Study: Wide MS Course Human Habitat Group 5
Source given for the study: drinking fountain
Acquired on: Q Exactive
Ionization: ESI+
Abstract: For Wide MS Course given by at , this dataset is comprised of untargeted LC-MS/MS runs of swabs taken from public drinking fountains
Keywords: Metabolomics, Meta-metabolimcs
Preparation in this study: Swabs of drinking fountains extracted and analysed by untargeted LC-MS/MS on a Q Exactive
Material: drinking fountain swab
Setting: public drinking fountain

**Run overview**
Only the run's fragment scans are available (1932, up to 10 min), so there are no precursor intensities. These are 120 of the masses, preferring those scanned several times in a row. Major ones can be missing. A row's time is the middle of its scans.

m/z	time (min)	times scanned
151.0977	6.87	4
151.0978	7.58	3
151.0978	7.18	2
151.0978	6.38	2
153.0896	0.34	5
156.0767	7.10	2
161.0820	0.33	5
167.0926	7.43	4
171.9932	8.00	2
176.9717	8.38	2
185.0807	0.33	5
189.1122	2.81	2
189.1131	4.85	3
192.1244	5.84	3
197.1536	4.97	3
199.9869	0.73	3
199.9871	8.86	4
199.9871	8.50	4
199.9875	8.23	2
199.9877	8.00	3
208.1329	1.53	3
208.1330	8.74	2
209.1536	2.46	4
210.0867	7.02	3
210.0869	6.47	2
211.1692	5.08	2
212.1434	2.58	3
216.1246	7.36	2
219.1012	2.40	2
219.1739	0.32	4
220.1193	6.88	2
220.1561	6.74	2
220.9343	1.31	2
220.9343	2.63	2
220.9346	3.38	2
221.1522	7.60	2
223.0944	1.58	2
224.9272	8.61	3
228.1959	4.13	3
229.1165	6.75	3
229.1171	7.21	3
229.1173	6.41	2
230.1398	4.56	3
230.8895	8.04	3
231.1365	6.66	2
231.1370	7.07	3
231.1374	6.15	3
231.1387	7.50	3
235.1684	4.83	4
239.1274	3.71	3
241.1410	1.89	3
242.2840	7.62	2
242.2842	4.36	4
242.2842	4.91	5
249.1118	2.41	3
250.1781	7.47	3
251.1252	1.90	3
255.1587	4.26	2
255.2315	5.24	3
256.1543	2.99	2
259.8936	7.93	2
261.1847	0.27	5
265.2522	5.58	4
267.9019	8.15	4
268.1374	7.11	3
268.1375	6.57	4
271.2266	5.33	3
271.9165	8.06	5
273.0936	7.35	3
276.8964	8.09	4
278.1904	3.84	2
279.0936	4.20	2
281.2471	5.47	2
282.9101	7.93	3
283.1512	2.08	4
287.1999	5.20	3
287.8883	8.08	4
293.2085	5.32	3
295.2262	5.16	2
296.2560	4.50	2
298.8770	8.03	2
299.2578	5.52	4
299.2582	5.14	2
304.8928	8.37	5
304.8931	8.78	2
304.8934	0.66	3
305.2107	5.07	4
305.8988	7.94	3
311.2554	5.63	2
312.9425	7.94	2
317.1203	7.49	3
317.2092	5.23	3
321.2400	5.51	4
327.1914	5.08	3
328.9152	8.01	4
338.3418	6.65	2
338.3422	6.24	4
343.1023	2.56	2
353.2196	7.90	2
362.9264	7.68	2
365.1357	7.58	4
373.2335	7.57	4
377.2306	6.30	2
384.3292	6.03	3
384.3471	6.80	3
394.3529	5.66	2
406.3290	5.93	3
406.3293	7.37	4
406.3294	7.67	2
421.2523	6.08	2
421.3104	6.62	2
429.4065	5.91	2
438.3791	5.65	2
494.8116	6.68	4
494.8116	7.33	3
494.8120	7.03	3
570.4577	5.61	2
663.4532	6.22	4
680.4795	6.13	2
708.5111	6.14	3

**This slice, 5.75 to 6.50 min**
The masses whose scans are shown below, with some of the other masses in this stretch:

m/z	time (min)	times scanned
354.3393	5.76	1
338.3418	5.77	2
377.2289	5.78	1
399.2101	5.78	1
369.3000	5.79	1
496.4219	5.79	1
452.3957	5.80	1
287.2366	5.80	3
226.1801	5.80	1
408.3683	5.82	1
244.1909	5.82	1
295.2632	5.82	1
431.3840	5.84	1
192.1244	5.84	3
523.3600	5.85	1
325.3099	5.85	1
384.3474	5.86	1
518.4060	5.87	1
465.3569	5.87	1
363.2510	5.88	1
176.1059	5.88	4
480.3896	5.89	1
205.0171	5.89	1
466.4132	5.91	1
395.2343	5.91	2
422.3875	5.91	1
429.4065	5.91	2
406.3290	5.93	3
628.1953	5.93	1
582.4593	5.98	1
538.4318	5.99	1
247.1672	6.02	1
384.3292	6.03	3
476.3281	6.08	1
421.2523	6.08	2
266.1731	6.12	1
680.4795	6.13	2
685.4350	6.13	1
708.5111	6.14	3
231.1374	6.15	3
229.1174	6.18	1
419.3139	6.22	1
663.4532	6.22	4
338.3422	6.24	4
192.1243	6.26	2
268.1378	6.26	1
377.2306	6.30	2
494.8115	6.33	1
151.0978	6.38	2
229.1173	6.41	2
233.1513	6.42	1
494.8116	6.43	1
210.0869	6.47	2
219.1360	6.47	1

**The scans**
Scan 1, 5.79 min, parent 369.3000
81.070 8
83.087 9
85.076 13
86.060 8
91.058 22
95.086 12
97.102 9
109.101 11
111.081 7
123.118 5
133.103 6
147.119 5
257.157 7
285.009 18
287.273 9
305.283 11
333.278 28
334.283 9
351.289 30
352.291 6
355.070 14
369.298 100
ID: Low-mass fragments fit 109.101 C8H13+, 97.102 C7H13+, 95.086 C7H11+, 86.060 C4H8NO+, 85.076 C4H9N2+.

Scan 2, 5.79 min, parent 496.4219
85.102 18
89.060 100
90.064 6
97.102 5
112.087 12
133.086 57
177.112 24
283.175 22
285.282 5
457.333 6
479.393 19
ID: Fragment formulas: 97.102 C7H13+, 85.102 C6H13+. Tentatively 3,6,9,12,15,18-Hexaoxadotriacontan-1-ol, CCCCCCCCCCCCCCOCCOCCOCCOCCOCCOCCO or a related isomer (C26H54O7, [M+NH4]+). Likely class: Organooxygen compounds.

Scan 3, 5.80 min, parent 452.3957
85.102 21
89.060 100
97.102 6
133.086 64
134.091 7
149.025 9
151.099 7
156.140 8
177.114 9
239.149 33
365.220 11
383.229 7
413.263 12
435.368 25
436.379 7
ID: Tentatively CCCCCCCCCCCCCCOCCOCCOCCOCCOCCO or a related isomer (C24H50O6, [M+NH4]+).

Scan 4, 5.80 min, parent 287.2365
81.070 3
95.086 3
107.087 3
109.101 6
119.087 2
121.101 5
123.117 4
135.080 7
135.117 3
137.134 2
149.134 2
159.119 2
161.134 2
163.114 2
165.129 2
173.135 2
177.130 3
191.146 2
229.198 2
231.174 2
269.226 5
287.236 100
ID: Losses from the precursor: H2O to 269.226, C4H8 to 231.174. Fragment formulas: 135.080 C9H11O+, 121.101 C9H13+, 109.101 C8H13+. The ion is C20H31O+.

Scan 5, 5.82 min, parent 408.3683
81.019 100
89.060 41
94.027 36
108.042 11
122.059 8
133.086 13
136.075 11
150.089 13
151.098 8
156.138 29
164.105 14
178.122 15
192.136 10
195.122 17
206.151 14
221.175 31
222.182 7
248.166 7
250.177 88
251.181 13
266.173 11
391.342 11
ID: Fragments: 391.342 C22H47O5+, 221.175 C11H25O4+, 195.122 C8H19O5+, 156.138 C9H18NO+. Ion formula probably C22H50NO5+.

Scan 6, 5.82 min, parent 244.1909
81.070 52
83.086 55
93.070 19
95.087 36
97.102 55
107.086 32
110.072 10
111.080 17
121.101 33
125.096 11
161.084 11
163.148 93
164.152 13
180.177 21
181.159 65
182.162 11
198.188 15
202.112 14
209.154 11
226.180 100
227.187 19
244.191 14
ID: Losses from the precursor: H2O + NH3 to 209.154. Assigned product ions: 181.159 C12H21O+, 163.148 C12H19+, 97.102 C7H13+, 83.086 C6H11+. The ion is C13H26NO3+.

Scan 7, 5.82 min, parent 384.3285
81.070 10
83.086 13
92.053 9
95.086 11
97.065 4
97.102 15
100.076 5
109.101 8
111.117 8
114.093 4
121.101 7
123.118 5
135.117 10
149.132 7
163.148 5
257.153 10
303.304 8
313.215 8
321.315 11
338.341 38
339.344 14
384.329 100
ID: Low-mass fragments fit 109.101 C8H13+, 97.102 C7H13+, 95.086 C7H11+, 83.086 C6H11+, 81.070 C6H9+.

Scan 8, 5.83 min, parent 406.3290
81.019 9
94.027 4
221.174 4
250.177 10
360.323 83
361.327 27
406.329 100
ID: The ion is C23H45NNaO3+. This ion alone may not settle the call.

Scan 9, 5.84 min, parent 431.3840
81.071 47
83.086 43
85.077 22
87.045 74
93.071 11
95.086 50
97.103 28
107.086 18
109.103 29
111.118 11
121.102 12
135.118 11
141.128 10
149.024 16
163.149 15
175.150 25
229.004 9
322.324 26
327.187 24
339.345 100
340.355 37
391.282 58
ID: Low-mass fragments fit 95.086 C7H11+, 87.045 C4H7O2+, 83.086 C6H11+.

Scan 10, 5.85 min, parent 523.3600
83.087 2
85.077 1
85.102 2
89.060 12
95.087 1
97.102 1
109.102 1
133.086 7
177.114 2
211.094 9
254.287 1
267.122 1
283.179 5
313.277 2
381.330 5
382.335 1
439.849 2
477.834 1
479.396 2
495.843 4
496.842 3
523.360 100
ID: Appears at about the same time as scan 2, and together they fit one molecule, C26H54O7, as [M+NH4]+ there and [M+2Na-H]+ here. Without that clue: The ion is C28H52NaO7+. This ion alone may not settle the call.

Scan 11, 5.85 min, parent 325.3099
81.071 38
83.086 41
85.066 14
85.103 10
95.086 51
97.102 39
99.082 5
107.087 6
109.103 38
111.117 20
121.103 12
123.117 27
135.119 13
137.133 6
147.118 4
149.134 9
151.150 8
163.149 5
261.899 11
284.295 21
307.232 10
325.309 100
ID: Low-mass fragments fit 123.117 C9H15+, 111.117 C8H15+, 97.102 C7H13+, 95.086 C7H11+, 83.086 C6H11+. Tentative formulas, best first: C21H41O2+ 0.36.

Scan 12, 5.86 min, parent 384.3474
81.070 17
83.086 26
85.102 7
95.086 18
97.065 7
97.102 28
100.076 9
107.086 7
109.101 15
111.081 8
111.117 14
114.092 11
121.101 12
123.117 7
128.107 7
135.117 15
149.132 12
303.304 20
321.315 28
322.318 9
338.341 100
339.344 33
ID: Assigned ions: 135.117 C10H15+, 109.101 C8H13+, 97.102 C7H13+, 95.086 C7H11+, 83.086 C6H11+, 81.070 C6H9+. Ion C23H46NO3+, likely [M+H]+ of C23H45NO3; structure open.

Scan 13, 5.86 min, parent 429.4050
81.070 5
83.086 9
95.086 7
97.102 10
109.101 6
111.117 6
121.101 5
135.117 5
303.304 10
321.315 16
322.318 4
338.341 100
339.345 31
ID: Low-mass fragments fit 111.117 C8H15+, 109.101 C8H13+, 97.102 C7H13+, 95.086 C7H11+, 83.086 C6H11+.

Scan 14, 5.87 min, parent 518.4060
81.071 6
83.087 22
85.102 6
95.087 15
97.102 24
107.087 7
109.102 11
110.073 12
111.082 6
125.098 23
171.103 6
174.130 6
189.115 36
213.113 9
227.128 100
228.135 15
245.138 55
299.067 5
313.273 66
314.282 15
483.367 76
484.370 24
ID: Assigned ions: 245.138 C12H21O5+, 97.102 C7H13+. The ion is C28H56NO7+.

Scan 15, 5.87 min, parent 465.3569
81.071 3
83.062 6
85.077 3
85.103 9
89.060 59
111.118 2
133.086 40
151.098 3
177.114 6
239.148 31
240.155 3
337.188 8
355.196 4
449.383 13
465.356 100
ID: Low-mass fragments fit 151.098 C7H11N4+, 133.086 C6H13O3+, 89.060 C4H9O2+. Possible markers: 133.086 (polyethylene glycol unit), 89.060 (polyethylene glycol unit).

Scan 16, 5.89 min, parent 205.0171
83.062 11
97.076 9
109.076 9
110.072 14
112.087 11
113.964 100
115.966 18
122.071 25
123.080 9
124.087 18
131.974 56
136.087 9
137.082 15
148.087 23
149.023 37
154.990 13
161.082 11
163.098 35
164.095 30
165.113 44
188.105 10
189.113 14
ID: Probably not a sample metabolite as such: iron adduct ion, FeC7H9N4+.

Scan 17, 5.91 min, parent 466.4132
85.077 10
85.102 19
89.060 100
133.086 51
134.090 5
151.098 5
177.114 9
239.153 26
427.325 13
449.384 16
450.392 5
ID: Low-mass fragments fit 89.060 C4H9O2+, 85.102 C6H13+. Possible markers: 89.060 (polyethylene glycol unit).

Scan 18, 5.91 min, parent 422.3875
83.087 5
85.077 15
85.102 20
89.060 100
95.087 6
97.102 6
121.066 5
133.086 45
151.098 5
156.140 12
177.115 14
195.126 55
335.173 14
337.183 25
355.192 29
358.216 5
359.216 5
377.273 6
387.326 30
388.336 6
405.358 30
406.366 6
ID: Low-mass fragments fit 151.098 C7H11N4+, 89.060 C4H9O2+, 85.102 C6H13+. Possible markers: 89.060 (polyethylene glycol unit).

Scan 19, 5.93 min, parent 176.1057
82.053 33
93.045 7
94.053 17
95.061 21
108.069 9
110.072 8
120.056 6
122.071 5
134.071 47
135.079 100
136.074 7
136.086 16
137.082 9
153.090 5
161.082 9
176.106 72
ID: Low-mass fragments fit 137.082 C6H9N4+, 134.071 C7H8N3+, 120.056 C6H6N3+, 110.072 C5H8N3+.

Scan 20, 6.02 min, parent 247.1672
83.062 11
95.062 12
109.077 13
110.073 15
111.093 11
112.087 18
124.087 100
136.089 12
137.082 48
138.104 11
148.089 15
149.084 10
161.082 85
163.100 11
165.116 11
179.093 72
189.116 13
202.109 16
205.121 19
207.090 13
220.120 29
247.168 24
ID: Possibly a dimer of the ion at 124.087. Losses from the precursor: C3H6 to 205.121. Low-mass fragments fit 124.087 C6H10N3+, 112.087 C5H10N3+.

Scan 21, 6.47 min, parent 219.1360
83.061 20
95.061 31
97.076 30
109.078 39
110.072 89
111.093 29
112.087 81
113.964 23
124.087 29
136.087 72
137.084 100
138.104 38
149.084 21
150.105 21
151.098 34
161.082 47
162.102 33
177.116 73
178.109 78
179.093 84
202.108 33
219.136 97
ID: The ion is C10H15N6+.

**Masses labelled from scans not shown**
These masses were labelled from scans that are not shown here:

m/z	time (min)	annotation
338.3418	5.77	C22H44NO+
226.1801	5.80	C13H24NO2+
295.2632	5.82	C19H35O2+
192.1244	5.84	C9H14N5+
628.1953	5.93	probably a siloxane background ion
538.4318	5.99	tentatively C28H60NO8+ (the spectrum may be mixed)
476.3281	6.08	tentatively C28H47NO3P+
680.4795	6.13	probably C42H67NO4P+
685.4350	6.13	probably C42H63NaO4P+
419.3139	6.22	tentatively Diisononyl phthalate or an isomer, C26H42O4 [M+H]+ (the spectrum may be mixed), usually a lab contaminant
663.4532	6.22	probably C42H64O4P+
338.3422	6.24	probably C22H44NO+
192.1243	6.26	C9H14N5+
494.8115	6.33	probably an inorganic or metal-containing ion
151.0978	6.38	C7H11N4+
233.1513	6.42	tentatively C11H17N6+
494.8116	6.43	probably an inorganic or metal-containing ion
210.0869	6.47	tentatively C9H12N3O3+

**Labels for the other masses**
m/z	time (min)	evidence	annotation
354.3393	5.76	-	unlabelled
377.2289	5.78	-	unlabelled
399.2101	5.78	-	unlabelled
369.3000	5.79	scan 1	unlabelled
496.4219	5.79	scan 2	tentatively 3,6,9,12,15,18-Hexaoxadotriacontan-1-ol or an isomer, C26H54O7 [M+NH4]+, usually a lab contaminant
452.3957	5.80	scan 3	tentatively CCCCCCCCCCCCCCOCCOCCOCCOCCOCCO or an isomer, C24H50O6 [M+NH4]+, usually a lab contaminant
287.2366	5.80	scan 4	probably C20H31O+
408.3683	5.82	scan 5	tentatively C22H50NO5+, in a PEG-type series, so probably a contaminant
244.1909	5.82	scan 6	C13H26NO3+
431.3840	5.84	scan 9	unlabelled
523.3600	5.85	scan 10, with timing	probably C28H52NaO7+, though it may just be [M+2Na-H]+ of the molecule that gives 496.4219 (tentatively 3,6,9,12,15,18-Hexaoxadotriacontan-1-ol or an isomer), usually a lab contaminant
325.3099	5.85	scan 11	unlabelled
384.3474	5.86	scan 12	probably C23H45NO3 [M+H]+
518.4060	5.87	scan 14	probably C28H56NO7+
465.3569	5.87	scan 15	unlabelled
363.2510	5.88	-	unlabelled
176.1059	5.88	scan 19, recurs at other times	unlabelled (perhaps background, or a peak's tail)
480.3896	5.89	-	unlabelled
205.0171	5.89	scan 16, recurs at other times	probably an iron adduct ion (perhaps background, or a peak's tail)
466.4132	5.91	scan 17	unlabelled
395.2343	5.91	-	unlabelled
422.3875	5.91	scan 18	unlabelled
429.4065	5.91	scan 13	unlabelled
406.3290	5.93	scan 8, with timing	probably [M+Na]+ of the molecule that gives 384.3474 (C23H45NO3)
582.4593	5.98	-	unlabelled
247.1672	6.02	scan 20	unlabelled
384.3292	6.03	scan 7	unlabelled
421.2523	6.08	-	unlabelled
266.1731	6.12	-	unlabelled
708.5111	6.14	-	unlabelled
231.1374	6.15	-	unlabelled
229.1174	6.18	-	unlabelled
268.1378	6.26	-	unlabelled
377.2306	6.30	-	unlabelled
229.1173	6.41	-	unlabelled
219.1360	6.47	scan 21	probably C10H15N6+

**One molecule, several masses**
- At 5.86 min, 2 masses probably come from one molecule, C23H45NO3: 384.3474 [M+H]+ and 406.3290 [M+Na]+.